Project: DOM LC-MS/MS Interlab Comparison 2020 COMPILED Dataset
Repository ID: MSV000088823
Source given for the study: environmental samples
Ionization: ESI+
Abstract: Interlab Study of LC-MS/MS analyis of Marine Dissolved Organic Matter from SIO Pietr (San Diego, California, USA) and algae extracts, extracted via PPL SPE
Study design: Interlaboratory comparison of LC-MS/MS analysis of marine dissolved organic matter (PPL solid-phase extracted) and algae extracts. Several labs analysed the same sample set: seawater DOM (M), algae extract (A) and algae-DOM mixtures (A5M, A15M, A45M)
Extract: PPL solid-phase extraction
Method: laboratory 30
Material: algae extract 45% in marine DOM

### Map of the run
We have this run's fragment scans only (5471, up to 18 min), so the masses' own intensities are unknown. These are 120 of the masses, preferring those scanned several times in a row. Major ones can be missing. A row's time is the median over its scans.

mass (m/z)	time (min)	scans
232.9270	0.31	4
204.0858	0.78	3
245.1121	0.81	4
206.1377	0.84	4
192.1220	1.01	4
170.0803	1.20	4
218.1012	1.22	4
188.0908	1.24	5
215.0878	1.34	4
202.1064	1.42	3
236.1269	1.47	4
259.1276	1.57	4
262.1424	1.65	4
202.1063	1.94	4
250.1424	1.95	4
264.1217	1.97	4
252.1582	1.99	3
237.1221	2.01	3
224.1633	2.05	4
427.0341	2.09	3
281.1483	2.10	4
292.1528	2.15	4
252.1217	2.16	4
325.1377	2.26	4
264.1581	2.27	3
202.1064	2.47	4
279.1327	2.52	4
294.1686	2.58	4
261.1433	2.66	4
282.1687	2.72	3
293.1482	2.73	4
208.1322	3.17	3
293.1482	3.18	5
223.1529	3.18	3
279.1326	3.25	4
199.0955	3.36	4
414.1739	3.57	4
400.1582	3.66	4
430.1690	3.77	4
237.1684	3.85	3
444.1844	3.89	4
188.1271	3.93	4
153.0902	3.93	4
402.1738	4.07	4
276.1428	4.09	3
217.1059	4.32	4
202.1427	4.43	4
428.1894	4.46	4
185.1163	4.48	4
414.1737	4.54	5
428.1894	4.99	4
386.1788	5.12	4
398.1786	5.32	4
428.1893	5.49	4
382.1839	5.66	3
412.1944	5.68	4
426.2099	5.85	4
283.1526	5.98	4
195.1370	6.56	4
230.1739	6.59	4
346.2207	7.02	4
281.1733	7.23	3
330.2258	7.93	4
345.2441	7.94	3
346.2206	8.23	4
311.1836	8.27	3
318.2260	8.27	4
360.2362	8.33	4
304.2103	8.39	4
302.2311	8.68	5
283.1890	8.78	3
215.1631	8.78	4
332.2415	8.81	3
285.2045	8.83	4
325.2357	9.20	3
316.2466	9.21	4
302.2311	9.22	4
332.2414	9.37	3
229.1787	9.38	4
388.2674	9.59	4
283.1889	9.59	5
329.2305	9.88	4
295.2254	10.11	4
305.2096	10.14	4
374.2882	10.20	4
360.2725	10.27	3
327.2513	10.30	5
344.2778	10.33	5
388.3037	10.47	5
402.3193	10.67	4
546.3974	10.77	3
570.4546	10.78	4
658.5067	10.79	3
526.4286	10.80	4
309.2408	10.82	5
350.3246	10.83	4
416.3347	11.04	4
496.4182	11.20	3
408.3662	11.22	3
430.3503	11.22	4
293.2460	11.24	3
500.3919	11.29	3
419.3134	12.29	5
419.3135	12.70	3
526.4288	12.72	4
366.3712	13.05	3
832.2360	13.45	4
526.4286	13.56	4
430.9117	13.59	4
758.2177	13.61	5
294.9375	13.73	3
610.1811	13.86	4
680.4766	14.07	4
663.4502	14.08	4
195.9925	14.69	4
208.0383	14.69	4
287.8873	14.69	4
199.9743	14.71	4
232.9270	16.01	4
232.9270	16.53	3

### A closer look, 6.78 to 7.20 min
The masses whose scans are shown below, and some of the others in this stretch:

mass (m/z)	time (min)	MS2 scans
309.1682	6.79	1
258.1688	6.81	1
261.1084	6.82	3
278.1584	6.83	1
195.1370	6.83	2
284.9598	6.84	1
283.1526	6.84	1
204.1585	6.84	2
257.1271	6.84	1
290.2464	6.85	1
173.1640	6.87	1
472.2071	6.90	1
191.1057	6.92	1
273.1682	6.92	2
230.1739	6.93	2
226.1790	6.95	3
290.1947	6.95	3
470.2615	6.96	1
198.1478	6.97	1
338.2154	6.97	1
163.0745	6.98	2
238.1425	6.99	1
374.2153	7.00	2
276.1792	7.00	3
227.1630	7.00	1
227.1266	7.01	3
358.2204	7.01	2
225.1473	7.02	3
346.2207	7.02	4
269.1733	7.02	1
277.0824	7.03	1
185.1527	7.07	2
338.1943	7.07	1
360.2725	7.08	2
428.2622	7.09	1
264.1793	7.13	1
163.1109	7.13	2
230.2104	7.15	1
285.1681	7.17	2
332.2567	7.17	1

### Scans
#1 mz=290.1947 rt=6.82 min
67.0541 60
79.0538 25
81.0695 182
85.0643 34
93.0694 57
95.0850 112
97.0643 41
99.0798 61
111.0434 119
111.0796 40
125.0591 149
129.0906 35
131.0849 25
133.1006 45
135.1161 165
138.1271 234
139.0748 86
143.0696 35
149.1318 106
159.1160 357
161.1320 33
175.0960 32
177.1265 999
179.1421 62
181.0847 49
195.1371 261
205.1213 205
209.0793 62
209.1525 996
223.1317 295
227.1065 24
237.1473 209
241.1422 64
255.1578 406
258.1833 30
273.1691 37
Ion formula C14H28NO5+; adduct and structure open. Estimated probability 1.00.
Fragment ions: 67.0541 = C5H7+ | 81.0695 = C6H9+ | 93.0694 = C7H9+ | 95.0850 = C7H11+ | 97.0643 = C6H9O+ | 99.0798 = C6H11O+ | 111.0434 = C6H7O2+ | 111.0796 = C7H11O+ | 125.0591 = C7H9O2+ | 133.1006 = C10H13+ | 135.1161 = C10H15+ | 139.0748 = C8H11O2+ | 149.1318 = C11H17+ | 159.1160 = C12H15+ | 177.1265 = C12H17O+ | 179.1421 = C12H19O+ | 195.1371 = C12H19O2+ | 205.1213 = C13H17O2+ | 209.1525 = C13H21O2+ | 223.1317 = C13H19O3+ | 237.1473 = C14H21O3+ (loss of 2 H2O + NH3) | 241.1422 = C13H21O4+ | 255.1578 = C14H23O4+ (loss of H2O + NH3)

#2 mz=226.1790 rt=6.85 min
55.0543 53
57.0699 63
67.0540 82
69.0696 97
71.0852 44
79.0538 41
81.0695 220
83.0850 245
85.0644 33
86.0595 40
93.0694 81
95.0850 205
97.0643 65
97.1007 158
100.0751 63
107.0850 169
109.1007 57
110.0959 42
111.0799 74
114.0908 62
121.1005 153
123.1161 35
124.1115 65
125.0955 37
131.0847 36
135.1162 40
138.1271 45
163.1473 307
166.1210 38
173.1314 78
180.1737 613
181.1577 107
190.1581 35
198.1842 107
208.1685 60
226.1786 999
Ion formula C13H24NO2+; adduct and structure open. Estimated probability 1.00.
Fragment ions: 55.0543 = C4H7+ | 57.0699 = C4H9+ | 67.0540 = C5H7+ | 69.0696 = C5H9+ | 71.0852 = C5H11+ | 79.0538 = C6H7+ | 81.0695 = C6H9+ | 83.0850 = C6H11+ | 85.0644 = C5H9O+ | 86.0595 = C4H8NO+ | 93.0694 = C7H9+ | 95.0850 = C7H11+ | 97.0643 = C6H9O+ | 97.1007 = C7H13+ | 100.0751 = C5H10NO+ | 107.0850 = C8H11+ | 109.1007 = C8H13+ | 110.0959 = C7H12N+ | 111.0799 = C7H11O+ | 114.0908 = C6H12NO+ | 121.1005 = C9H13+ | 123.1161 = C9H15+ | 124.1115 = C8H14N+ | 125.0955 = C8H13O+ | 131.0847 = C10H11+ | 135.1162 = C10H15+ (loss of C3H9NO2) | 138.1271 = C9H16N+ (loss of C4H8O2) | 163.1473 = C12H19+ (loss of CH5NO2) | 166.1210 = C10H16NO+ (loss of C3H8O) | 173.1314 = C13H17+ (loss of 2 H2O + NH3) | 180.1737 = C12H22N+ (loss of CH2O2) | 181.1577 = C12H21O+ (loss of CH3NO) | 190.1581 = C13H20N+ (loss of 2 H2O) | 198.1842 = C12H24NO+ (loss of CO) | 208.1685 = C13H22NO+ (loss of H2O) | 226.1786 = C13H24NO2+ precursor

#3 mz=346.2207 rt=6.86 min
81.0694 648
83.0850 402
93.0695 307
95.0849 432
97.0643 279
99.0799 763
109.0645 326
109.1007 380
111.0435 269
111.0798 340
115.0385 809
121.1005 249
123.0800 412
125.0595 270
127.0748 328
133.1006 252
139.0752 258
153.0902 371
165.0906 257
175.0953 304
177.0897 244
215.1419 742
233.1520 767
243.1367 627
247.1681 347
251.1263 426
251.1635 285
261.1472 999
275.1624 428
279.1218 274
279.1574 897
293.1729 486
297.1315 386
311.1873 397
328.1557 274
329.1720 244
Ion formula C17H32NO6+; adduct and structure open. Estimated probability 0.98.
Fragment ions: 81.0694 = C6H9+ | 83.0850 = C6H11+ | 93.0695 = C7H9+ | 95.0849 = C7H11+ | 97.0643 = C6H9O+ | 99.0799 = C6H11O+ | 109.0645 = C7H9O+ | 109.1007 = C8H13+ | 111.0435 = C6H7O2+ | 111.0798 = C7H11O+ | 115.0385 = C5H7O3+ | 121.1005 = C9H13+ | 123.0800 = C8H11O+ | 125.0595 = C7H9O2+ | 127.0748 = C7H11O2+ | 133.1006 = C10H13+ | 139.0752 = C8H11O2+ | 153.0902 = C9H13O2+ | 165.0906 = C10H13O2+ | 175.0953 = C8H15O4+ | 177.0897 = C11H13O2+ | 215.1419 = C15H19O+ | 233.1520 = C15H21O2+ | 243.1367 = C16H19O2+ | 247.1681 = C16H23O2+ | 251.1263 = C14H19O4+ | 251.1635 = C15H23O3+ | 261.1472 = C16H21O3+ | 275.1624 = C17H23O3+ | 279.1574 = C16H23O4+ | 293.1729 = C17H25O4+ (loss of 2 H2O + NH3)

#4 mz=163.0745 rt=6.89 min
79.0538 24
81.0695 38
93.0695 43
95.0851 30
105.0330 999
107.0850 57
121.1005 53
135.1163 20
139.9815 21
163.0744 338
Ion formula C10H11O2+; adduct and structure open. Estimated probability 1.00.
Fragment ions: 93.0695 = C7H9+ (loss of C3H2O2) | 105.0330 = C7H5O+ (loss of C3H6O) | 107.0850 = C8H11+ (loss of C2O2) | 163.0744 = C10H11O2+ precursor

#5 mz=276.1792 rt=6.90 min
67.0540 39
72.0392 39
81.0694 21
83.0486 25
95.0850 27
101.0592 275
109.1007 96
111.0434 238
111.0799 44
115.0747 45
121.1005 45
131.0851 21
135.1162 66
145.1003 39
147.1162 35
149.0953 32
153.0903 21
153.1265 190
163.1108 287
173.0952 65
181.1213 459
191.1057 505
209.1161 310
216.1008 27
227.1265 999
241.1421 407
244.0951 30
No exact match. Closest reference: 4-Oxododecanedioic acid, O=C(O)CCCCCCCC(=O)CCC(=O)O ([M+NH4]+ 262.1649), shifted by +14.0157 (+CH2). So [M+NH4]+ of C13H22O5. Treat the relationship as a lead only.
Fragment ions: 83.0486 = C5H7O+ | 95.0850 = C7H11+ | 109.1007 = C8H13+ | 111.0434 = C6H7O2+ | 111.0799 = C7H11O+ | 121.1005 = C9H13+ | 131.0851 = C10H11+ | 135.1162 = C10H15+ | 145.1003 = C11H13+ | 147.1162 = C11H15+ | 149.0953 = C10H13O+ | 153.1265 = C10H17O+ | 163.1108 = C11H15O+ | 173.0952 = C12H13O+ | 181.1213 = C11H17O2+ | 191.1057 = C12H15O2+ | 209.1161 = C12H17O3+ | 227.1265 = C12H19O4+ | 241.1421 = C13H21O4+ (loss of H2O + NH3)

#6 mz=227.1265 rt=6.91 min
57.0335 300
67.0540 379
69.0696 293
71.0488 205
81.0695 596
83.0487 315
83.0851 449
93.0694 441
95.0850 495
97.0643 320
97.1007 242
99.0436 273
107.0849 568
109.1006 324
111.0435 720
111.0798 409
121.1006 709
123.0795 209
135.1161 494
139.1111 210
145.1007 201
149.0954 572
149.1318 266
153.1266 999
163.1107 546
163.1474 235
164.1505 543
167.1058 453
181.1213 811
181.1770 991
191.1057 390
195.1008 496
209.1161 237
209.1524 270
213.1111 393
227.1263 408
Ion formula C12H19O4+; adduct and structure open. Estimated probability 0.99.
Fragment ions: 57.0335 = C3H5O+ | 67.0540 = C5H7+ | 69.0696 = C5H9+ | 71.0488 = C4H7O+ | 81.0695 = C6H9+ | 83.0487 = C5H7O+ | 83.0851 = C6H11+ | 93.0694 = C7H9+ | 95.0850 = C7H11+ | 97.0643 = C6H9O+ | 97.1007 = C7H13+ | 99.0436 = C5H7O2+ | 107.0849 = C8H11+ | 109.1006 = C8H13+ | 111.0435 = C6H7O2+ | 111.0798 = C7H11O+ | 121.1006 = C9H13+ | 123.0795 = C8H11O+ | 135.1161 = C10H15+ (loss of C2H4O4) | 139.1111 = C9H15O+ (loss of C3H4O3) | 145.1007 = C11H13+ | 149.0954 = C10H13O+ (loss of C2H6O3) | 149.1318 = C11H17+ (loss of CH2O4) | 153.1266 = C10H17O+ (loss of C2H2O3) | 163.1107 = C11H15O+ (loss of CH2O2 + H2O) | 167.1058 = C10H15O2+ (loss of C2H4O2) | 181.1213 = C11H17O2+ (loss of CH2O2) | 191.1057 = C12H15O2+ (loss of 2 H2O) | 195.1008 = C11H15O3+ (loss of CH4O) | 209.1161 = C12H17O3+ (loss of H2O) | 213.1111 = C11H17O4+ (loss of CH2) | 227.1263 = C12H19O4+ precursor

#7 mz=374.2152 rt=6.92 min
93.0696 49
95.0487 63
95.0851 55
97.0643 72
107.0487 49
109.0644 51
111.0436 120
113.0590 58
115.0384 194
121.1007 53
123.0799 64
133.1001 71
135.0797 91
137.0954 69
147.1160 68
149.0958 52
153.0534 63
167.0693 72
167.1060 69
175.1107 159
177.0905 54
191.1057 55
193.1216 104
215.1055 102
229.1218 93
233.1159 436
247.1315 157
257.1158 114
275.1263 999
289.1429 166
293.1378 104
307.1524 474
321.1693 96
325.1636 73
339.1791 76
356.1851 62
Ion C18H32NO7+, likely [M+NH4]+ of C18H28O7; structure open. Estimated probability 0.97.
Fragment ions: 93.0696 = C7H9+ | 95.0487 = C6H7O+ | 95.0851 = C7H11+ | 97.0643 = C6H9O+ | 107.0487 = C7H7O+ | 109.0644 = C7H9O+ | 111.0436 = C6H7O2+ | 113.0590 = C6H9O2+ | 115.0384 = C5H7O3+ | 121.1007 = C9H13+ | 123.0799 = C8H11O+ | 133.1001 = C10H13+ | 135.0797 = C9H11O+ | 137.0954 = C9H13O+ | 147.1160 = C11H15+ | 149.0958 = C10H13O+ | 153.0534 = C8H9O3+ | 167.0693 = C9H11O3+ | 167.1060 = C10H15O2+ | 175.1107 = C12H15O+ | 177.0905 = C11H13O2+ | 191.1057 = C12H15O2+ | 193.1216 = C12H17O2+ | 229.1218 = C15H17O2+ | 247.1315 = C15H19O3+ | 257.1158 = C16H17O3+ | 275.1263 = C16H19O4+ | 293.1378 = C16H21O5+ | 307.1524 = C17H23O5+ | 325.1636 = C17H25O6+ | 339.1791 = C18H27O6+ (loss of H2O + NH3)

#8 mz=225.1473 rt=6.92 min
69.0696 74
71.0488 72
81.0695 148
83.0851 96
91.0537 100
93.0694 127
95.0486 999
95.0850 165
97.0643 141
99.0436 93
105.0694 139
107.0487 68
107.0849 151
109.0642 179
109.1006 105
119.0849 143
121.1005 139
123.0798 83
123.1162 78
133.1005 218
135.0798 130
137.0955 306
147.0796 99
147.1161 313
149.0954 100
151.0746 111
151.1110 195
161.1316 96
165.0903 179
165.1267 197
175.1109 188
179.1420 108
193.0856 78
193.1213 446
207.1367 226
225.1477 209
Ion formula C13H21O3+; adduct and structure open. Estimated probability 1.00.
Fragment ions: 69.0696 = C5H9+ | 71.0488 = C4H7O+ | 81.0695 = C6H9+ | 83.0851 = C6H11+ | 91.0537 = C7H7+ | 93.0694 = C7H9+ | 95.0486 = C6H7O+ | 95.0850 = C7H11+ | 97.0643 = C6H9O+ | 99.0436 = C5H7O2+ | 105.0694 = C8H9+ | 107.0487 = C7H7O+ | 107.0849 = C8H11+ | 109.0642 = C7H9O+ | 109.1006 = C8H13+ | 119.0849 = C9H11+ | 121.1005 = C9H13+ | 123.0798 = C8H11O+ | 123.1162 = C9H15+ | 133.1005 = C10H13+ (loss of C3H8O3) | 135.0798 = C9H11O+ (loss of C4H10O2) | 137.0955 = C9H13O+ (loss of C4H8O2) | 147.0796 = C10H11O+ | 147.1161 = C11H15+ (loss of C2H6O3) | 149.0954 = C10H13O+ (loss of C3H8O2) | 151.0746 = C9H11O2+ (loss of C4H10O) | 151.1110 = C10H15O+ (loss of C3H6O2) | 161.1316 = C12H17+ (loss of CH2O2 + H2O) | 165.0903 = C10H13O2+ (loss of C3H8O) | 165.1267 = C11H17O+ (loss of C2H4O2) | 175.1109 = C12H15O+ | 179.1420 = C12H19O+ (loss of CH2O2) | 193.1213 = C12H17O2+ (loss of CH4O) | 207.1367 = C13H19O2+ (loss of H2O) | 225.1477 = C13H21O3+ precursor

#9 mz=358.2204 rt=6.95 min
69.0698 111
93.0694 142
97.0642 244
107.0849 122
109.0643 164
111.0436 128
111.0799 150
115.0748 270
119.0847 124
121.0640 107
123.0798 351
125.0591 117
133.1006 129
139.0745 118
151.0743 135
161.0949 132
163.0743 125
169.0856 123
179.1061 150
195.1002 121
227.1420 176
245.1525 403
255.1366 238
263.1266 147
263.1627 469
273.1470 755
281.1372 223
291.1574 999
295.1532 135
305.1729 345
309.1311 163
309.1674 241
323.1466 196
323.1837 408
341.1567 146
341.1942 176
Ion formula C18H32NO6+; adduct and structure open. Estimated probability 1.00.
Fragment ions: 69.0698 = C5H9+ | 93.0694 = C7H9+ | 97.0642 = C6H9O+ | 107.0849 = C8H11+ | 109.0643 = C7H9O+ | 111.0436 = C6H7O2+ | 111.0799 = C7H11O+ | 115.0748 = C6H11O2+ | 119.0847 = C9H11+ | 121.0640 = C8H9O+ | 123.0798 = C8H11O+ | 125.0591 = C7H9O2+ | 133.1006 = C10H13+ | 139.0745 = C8H11O2+ | 151.0743 = C9H11O2+ | 161.0949 = C11H13O+ | 163.0743 = C10H11O2+ | 169.0856 = C9H13O3+ | 179.1061 = C11H15O2+ | 195.1002 = C11H15O3+ | 227.1420 = C16H19O+ | 245.1525 = C16H21O2+ | 255.1366 = C17H19O2+ | 263.1266 = C15H19O4+ | 263.1627 = C16H23O3+ | 273.1470 = C17H21O3+ | 281.1372 = C15H21O5+ | 291.1574 = C17H23O4+ | 295.1532 = C16H23O5+ | 305.1729 = C18H25O4+ (loss of 2 H2O + NH3) | 309.1674 = C17H25O5+ | 323.1837 = C18H27O5+ (loss of H2O + NH3) | 341.1942 = C18H29O6+ (loss of NH3)

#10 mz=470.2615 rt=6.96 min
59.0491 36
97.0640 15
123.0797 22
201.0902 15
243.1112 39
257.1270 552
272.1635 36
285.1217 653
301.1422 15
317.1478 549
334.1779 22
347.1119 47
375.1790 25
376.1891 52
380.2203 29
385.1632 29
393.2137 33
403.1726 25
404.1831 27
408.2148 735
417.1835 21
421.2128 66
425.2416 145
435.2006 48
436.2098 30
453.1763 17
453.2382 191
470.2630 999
Ion formula C26H36N3O5+; adduct and structure open. Estimated probability 0.92.
Fragment ions: 59.0491 = C3H7O+ | 243.1112 = C14H15N2O2+ | 257.1270 = C15H17N2O2+ | 272.1635 = C17H22NO2+ | 285.1217 = C16H17N2O3+ | 317.1478 = C17H21N2O4+ | 376.1891 = C24H26NO3+ | 408.2148 = C25H30NO4+ (loss of CH6N2O) | 425.2416 = C25H33N2O4+ (loss of CH3NO) | 470.2630 = C26H36N3O5+ precursor

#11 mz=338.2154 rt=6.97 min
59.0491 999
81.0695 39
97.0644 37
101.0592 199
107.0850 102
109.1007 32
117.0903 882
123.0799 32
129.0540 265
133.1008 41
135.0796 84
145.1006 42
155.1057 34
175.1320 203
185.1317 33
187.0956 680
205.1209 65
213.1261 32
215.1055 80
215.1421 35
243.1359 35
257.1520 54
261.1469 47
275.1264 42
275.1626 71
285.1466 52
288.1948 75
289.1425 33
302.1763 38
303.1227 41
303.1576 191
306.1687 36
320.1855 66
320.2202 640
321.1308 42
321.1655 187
Tentative composition C15H32NO7+. The call may need more than this one scan. Estimated probability 0.57.
Fragment ions: 59.0491 = C3H7O+ | 101.0592 = C5H9O2+ | 107.0850 = C8H11+ | 117.0903 = C6H13O2+ | 129.0540 = C6H9O3+ | 133.1008 = C10H13+ | 135.0796 = C9H11O+ | 145.1006 = C11H13+ | 175.1320 = C9H19O3+ | 205.1209 = C13H17O2+

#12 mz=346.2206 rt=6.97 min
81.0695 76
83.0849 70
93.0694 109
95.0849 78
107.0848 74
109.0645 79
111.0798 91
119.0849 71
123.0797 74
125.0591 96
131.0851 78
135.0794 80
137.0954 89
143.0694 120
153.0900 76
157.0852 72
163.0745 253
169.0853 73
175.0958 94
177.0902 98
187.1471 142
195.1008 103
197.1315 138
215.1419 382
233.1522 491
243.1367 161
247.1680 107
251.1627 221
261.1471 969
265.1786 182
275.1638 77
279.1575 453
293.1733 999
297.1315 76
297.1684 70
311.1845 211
Ion C17H32NO6+, likely [M+NH4]+ of C17H28O6; structure open. Estimated probability 0.99.
Fragment ions: 81.0695 = C6H9+ | 83.0849 = C6H11+ | 93.0694 = C7H9+ | 95.0849 = C7H11+ | 107.0848 = C8H11+ | 109.0645 = C7H9O+ | 111.0798 = C7H11O+ | 119.0849 = C9H11+ | 123.0797 = C8H11O+ | 125.0591 = C7H9O2+ | 131.0851 = C10H11+ | 135.0794 = C9H11O+ | 137.0954 = C9H13O+ | 143.0694 = C7H11O3+ | 153.0900 = C9H13O2+ | 157.0852 = C8H13O3+ | 163.0745 = C10H11O2+ | 169.0853 = C9H13O3+ | 175.0958 = C8H15O4+ | 177.0902 = C11H13O2+ | 187.1471 = C14H19+ | 197.1315 = C15H17+ | 215.1419 = C15H19O+ | 233.1522 = C15H21O2+ | 243.1367 = C16H19O2+ | 247.1680 = C16H23O2+ | 251.1627 = C15H23O3+ | 261.1471 = C16H21O3+ | 265.1786 = C16H25O3+ | 279.1575 = C16H23O4+ | 293.1733 = C17H25O4+ (loss of 2 H2O + NH3) | 297.1684 = C16H25O5+ | 311.1845 = C17H27O5+ (loss of H2O + NH3)

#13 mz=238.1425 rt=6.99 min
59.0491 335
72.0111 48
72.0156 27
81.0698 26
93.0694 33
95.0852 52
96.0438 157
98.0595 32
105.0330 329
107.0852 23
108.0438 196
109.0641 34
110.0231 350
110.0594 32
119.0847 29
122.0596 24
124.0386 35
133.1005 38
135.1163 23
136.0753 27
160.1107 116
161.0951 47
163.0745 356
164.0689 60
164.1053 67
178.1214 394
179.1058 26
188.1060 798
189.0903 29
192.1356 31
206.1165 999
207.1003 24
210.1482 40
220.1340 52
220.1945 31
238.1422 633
Ion formula C13H20NO3+; adduct and structure open. Estimated probability 0.99.
Fragment ions: 59.0491 = C3H7O+ | 95.0852 = C7H11+ | 96.0438 = C5H6NO+ | 105.0330 = C7H5O+ | 108.0438 = C6H6NO+ | 110.0231 = C5H4NO2+ | 160.1107 = C11H14N+ (loss of C2H6O3) | 161.0951 = C11H13O+ (loss of C2H7NO2) | 163.0745 = C10H11O2+ (loss of C3H9NO) | 164.0689 = C9H10NO2+ (loss of C4H10O) | 164.1053 = C10H14NO+ (loss of C3H6O2) | 178.1214 = C11H16NO+ (loss of C2H4O2) | 188.1060 = C12H14NO+ | 206.1165 = C12H16NO2+ (loss of CH4O) | 210.1482 = C12H20NO2+ (loss of CO) | 238.1422 = C13H20NO3+ precursor

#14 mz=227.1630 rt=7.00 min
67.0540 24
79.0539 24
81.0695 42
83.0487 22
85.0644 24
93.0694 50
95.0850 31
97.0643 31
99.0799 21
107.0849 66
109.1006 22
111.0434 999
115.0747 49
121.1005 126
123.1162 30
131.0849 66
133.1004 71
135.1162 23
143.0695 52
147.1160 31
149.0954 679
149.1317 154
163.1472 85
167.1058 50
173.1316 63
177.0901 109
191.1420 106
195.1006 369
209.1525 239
Ion formula C13H23O3+; adduct and structure open. Estimated probability 1.00.
Fragment ions: 81.0695 = C6H9+ | 93.0694 = C7H9+ | 107.0849 = C8H11+ | 111.0434 = C6H7O2+ | 115.0747 = C6H11O2+ | 121.1005 = C9H13+ | 131.0849 = C10H11+ | 133.1004 = C10H13+ | 143.0695 = C7H11O3+ (loss of C6H12) | 149.0954 = C10H13O+ | 149.1317 = C11H17+ (loss of C2H6O3) | 163.1472 = C12H19+ (loss of CH2O2 + H2O) | 167.1058 = C10H15O2+ (loss of C3H8O) | 173.1316 = C13H17+ (loss of 3 H2O) | 191.1420 = C13H19O+ (loss of 2 H2O) | 209.1525 = C13H21O2+ (loss of H2O)

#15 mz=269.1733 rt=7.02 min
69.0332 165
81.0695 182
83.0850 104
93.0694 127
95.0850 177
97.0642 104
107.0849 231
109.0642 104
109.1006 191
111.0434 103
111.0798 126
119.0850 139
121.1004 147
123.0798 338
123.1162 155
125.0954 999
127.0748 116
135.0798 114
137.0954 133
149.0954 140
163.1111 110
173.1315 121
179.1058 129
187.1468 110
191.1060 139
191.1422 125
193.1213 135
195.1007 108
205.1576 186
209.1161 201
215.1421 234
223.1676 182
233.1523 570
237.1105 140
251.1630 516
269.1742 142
Ion C15H25O4+, likely [M+H]+ of C15H24O4; structure open. Estimated probability 0.81.
Fragment ions: 69.0332 = C4H5O+ | 81.0695 = C6H9+ | 83.0850 = C6H11+ | 93.0694 = C7H9+ | 95.0850 = C7H11+ | 97.0642 = C6H9O+ | 107.0849 = C8H11+ | 109.0642 = C7H9O+ | 109.1006 = C8H13+ | 111.0434 = C6H7O2+ | 111.0798 = C7H11O+ | 119.0850 = C9H11+ | 121.1004 = C9H13+ | 123.0798 = C8H11O+ | 123.1162 = C9H15+ | 125.0954 = C8H13O+ | 127.0748 = C7H11O2+ | 135.0798 = C9H11O+ | 137.0954 = C9H13O+ | 149.0954 = C10H13O+ | 163.1111 = C11H15O+ | 173.1315 = C13H17+ | 179.1058 = C11H15O2+ (loss of C4H10O2) | 187.1468 = C14H19+ | 191.1060 = C12H15O2+ | 191.1422 = C13H19O+ (loss of C2H6O3) | 193.1213 = C12H17O2+ (loss of C3H8O2) | 195.1007 = C11H15O3+ (loss of C4H10O) | 205.1576 = C14H21O+ (loss of CH2O2 + H2O) | 209.1161 = C12H17O3+ (loss of C3H8O) | 215.1421 = C15H19O+ (loss of 3 H2O) | 223.1676 = C14H23O2+ (loss of CH2O2) | 233.1523 = C15H21O2+ (loss of 2 H2O) | 251.1630 = C15H23O3+ (loss of H2O) | 269.1742 = C15H25O4+ precursor

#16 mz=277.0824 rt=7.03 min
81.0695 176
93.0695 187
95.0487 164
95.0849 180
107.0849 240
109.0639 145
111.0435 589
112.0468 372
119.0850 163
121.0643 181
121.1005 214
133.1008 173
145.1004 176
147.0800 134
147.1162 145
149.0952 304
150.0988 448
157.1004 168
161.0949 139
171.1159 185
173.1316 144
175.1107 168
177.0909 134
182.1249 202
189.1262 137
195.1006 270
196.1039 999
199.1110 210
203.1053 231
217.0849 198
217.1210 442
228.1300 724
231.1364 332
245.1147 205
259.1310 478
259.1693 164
Fragments with one fitting formula: 157.1004 C12H13+, 149.0952 C10H13O+, 133.1008 C10H13+, 121.1005 C9H13+, 121.0643 C8H9O+, 119.0850 C9H11+, 111.0435 C6H7O2+, 109.0639 C7H9O+, 107.0849 C8H11+, 95.0849 C7H11+, 95.0487 C6H7O+, 93.0695 C7H9+, 81.0695 C6H9+.

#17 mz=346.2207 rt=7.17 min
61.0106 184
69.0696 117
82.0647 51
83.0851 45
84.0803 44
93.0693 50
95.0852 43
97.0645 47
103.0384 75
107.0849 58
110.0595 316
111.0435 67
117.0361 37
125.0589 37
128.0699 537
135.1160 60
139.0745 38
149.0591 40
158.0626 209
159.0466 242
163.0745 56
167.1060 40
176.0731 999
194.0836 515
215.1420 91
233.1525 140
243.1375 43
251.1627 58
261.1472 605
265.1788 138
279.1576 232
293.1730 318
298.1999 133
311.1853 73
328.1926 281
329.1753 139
Ion formula C17H32NO6+; adduct and structure open. This scan alone may not settle the call.

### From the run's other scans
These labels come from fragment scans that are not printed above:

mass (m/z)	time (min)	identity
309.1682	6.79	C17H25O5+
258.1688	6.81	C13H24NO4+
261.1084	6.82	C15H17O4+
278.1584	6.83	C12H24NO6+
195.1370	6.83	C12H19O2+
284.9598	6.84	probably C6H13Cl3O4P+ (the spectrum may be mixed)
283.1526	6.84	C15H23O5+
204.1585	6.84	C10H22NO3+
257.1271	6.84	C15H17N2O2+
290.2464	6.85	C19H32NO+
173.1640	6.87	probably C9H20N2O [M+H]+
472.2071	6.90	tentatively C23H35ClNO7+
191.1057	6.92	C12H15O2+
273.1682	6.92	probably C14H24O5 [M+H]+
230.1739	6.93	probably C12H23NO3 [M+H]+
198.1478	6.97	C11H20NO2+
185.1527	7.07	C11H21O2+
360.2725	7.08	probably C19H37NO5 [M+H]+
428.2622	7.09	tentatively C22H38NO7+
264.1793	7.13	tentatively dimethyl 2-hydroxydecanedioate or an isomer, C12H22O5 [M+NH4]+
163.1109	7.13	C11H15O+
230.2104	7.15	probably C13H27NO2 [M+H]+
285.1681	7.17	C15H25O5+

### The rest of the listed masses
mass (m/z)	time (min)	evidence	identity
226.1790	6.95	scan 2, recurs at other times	C13H24NO2+ (perhaps background, or a peak's tail)
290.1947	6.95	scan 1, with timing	probably [M+NH4]+ of the molecule that gives 273.1682 (C14H24O5)
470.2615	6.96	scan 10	C26H36N3O5+
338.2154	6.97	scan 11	tentatively C15H32NO7+
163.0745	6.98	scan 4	C10H11O2+
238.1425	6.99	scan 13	C13H20NO3+
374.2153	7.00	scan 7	probably C18H28O7 [M+NH4]+
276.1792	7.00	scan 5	probably C13H22O5 [M+NH4]+
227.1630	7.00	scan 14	C13H23O3+
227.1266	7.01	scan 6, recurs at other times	C12H19O4+ (perhaps background, or a peak's tail)
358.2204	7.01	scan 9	C18H32NO6+
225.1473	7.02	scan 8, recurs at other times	C13H21O3+ (perhaps background, or a peak's tail)
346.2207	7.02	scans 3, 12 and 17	probably C17H28O6 [M+NH4]+
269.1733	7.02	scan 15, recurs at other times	probably C15H24O4 [M+H]+ (perhaps background, or a peak's tail)
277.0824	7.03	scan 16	unlabelled
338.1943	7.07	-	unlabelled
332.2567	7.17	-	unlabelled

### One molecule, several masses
- At 6.92 min, 2 masses probably come from one molecule, C14H24O5: 273.1682 [M+H]+ and 290.1947 [M+NH4]+.